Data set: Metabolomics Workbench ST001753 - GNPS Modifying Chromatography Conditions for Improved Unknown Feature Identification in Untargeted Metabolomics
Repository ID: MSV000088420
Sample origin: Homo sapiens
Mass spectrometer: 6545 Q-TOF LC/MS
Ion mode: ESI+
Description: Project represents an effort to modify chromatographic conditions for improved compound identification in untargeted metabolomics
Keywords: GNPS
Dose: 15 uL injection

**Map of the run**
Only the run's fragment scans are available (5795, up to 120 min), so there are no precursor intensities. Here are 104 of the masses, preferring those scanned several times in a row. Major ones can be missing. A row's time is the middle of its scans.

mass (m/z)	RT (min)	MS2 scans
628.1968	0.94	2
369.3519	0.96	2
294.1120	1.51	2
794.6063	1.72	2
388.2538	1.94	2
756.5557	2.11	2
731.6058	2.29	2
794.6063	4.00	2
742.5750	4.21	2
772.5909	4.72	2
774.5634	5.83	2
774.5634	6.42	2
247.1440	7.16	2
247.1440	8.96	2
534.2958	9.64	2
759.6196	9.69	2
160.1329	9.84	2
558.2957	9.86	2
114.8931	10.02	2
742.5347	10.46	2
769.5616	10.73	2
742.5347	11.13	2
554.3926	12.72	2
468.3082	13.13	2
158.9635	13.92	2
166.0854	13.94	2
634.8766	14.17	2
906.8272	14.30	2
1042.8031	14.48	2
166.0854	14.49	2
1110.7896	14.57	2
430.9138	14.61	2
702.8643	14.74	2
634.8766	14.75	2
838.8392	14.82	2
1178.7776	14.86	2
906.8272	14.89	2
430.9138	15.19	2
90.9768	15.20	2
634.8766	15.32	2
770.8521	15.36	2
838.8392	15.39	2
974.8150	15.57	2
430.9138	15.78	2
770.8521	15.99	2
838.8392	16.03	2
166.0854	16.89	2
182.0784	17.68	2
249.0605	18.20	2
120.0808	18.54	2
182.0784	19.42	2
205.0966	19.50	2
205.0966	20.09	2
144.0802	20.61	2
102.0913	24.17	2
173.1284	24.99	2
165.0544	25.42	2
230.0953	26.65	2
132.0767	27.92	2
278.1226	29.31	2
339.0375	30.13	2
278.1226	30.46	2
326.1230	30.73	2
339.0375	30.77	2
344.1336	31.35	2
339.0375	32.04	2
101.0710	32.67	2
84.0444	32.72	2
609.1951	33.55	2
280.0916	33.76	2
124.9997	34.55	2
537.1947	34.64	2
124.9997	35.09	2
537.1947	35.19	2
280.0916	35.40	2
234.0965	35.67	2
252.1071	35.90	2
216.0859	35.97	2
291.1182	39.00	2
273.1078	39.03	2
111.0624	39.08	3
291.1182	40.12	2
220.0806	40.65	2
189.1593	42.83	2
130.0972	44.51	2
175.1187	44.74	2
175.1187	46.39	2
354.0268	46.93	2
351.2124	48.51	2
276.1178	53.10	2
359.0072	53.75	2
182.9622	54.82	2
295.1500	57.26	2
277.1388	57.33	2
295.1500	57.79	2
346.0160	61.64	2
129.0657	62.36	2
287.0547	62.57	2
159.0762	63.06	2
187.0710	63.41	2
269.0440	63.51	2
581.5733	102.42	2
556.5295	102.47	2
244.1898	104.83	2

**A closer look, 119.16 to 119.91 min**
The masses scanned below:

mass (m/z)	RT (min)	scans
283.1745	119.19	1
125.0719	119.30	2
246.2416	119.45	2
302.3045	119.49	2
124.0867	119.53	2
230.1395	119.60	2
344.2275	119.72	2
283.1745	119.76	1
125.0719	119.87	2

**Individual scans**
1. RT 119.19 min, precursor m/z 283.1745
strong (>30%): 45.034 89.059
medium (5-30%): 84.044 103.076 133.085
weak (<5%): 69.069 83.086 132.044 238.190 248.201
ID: Hexaethylene glycol, OCCOCCOCCOCCOCCOCCO or a close isomer (C12H26O7, [M+H]+). Class: Organooxygen compounds.
Ranked candidates for C12H26O7 [M+H]+: Hexaethylene glycol, OCCOCCOCCOCCOCCOCCO, p=0.47 | something else, p=0.53

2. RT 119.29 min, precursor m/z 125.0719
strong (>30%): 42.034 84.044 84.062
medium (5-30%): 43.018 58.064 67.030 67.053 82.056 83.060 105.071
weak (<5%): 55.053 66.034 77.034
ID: Ion formula C6H9N2O+; adduct and structure open.

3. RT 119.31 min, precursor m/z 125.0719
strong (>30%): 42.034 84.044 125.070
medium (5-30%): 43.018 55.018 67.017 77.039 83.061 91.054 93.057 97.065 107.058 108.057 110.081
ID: Ion formula C6H9N2O+; adduct and structure open.

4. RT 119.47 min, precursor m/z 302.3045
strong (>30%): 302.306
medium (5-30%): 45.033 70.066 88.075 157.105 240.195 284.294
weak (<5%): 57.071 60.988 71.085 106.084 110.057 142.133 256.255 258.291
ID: Ion C18H40NO2+, likely [M+H]+ of C18H39NO2; structure open.
Ranked candidates: 2,2'-(Tetradecylimino)diethanol, CCCCCCCCCCCCCCN(CCO)CCO as [M+H]+, p=0.36 | stearic acid, CCCCCCCCCCCCCCCCCC(=O)O as [M+NH4]+, p=0.28 | something else, p=0.36

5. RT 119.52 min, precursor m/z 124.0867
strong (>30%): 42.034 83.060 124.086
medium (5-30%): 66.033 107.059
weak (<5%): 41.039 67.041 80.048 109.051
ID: Ion formula C6H10N3+; adduct and structure open.

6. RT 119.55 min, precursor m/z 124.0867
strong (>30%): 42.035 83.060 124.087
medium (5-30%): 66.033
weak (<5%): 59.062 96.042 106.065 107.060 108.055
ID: Ion formula C6H10N3+; adduct and structure open. Possibly formed in the source.

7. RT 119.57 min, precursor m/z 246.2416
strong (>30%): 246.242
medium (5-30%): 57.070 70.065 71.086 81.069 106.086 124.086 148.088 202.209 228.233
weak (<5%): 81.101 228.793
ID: Ion C14H32NO2+, likely [M+H]+ of C14H31NO2; structure open.
Ranked candidates: 2-[decyl(2-hydroxyethyl)amino]ethanol, CCCCCCCCCCN(CCO)CCO as [M+H]+, p=0.42 | Myristic acid, CCCCCCCCCCCCCC(=O)O as [M+NH4]+, p=0.04 | something else, p=0.54

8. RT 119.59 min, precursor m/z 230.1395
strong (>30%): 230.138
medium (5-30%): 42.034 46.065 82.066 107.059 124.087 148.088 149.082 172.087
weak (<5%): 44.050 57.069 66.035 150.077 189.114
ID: Ion formula C12H16N5+; adduct and structure open. Class: Diazines.

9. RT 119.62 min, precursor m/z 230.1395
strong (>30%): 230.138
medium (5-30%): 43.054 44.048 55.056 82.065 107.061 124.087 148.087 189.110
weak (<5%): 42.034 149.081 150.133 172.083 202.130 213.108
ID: Ion formula C12H16N5+; adduct and structure open. Class: Diazines.

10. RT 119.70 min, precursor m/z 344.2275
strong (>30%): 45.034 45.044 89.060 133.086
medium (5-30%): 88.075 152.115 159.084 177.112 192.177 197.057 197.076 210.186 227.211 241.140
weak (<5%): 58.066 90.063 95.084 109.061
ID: [M+NH4]+ of C14H30O8: heptaethylene glycol, OCCOCCOCCOCCOCCOCCOCCO.
Ranked candidates for C14H30O8 [M+NH4]+: heptaethylene glycol, OCCOCCOCCOCCOCCOCCOCCO, p=0.94 | something else, p=0.06

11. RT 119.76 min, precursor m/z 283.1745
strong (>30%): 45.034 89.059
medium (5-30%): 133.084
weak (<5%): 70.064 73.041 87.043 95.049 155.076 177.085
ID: Hexaethylene glycol, OCCOCCOCCOCCOCCOCCO or a close isomer (C12H26O7, [M+H]+). Class: Organooxygen compounds.
Ranked candidates for C12H26O7 [M+H]+: Hexaethylene glycol, OCCOCCOCCOCCOCCOCCO, p=0.48 | something else, p=0.52

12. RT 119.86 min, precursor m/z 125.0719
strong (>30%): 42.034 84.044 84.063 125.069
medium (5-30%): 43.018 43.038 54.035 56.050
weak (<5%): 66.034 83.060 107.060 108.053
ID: Ion formula C6H9N2O+; adduct and structure open.

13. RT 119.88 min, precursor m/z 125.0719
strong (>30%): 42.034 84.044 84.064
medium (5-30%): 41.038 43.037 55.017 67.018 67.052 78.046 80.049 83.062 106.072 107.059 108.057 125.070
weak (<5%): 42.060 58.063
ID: Ion formula C6H9N2O+; adduct and structure open.

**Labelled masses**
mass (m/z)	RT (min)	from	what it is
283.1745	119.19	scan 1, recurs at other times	Hexaethylene glycol or an isomer, C12H26O7 [M+H]+, usually a lab contaminant (perhaps background, or a peak's tail)
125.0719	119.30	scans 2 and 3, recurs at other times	C6H9N2O+ (perhaps background, or a peak's tail)
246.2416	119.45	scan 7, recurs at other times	probably C14H31NO2 [M+H]+ (perhaps background, or a peak's tail)
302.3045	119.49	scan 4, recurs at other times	probably C18H39NO2 [M+H]+ (perhaps background, or a peak's tail)
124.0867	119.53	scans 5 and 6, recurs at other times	C6H10N3+ (perhaps background, or a peak's tail)
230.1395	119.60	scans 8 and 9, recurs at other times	C12H16N5+ (perhaps background, or a peak's tail)
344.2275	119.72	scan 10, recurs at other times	heptaethylene glycol, C14H30O8 [M+NH4]+, usually a lab contaminant (perhaps background, or a peak's tail)
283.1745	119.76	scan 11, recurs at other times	Hexaethylene glycol or an isomer, C12H26O7 [M+H]+, usually a lab contaminant (perhaps background, or a peak's tail)
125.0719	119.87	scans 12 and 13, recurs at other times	C6H9N2O+ (perhaps background, or a peak's tail)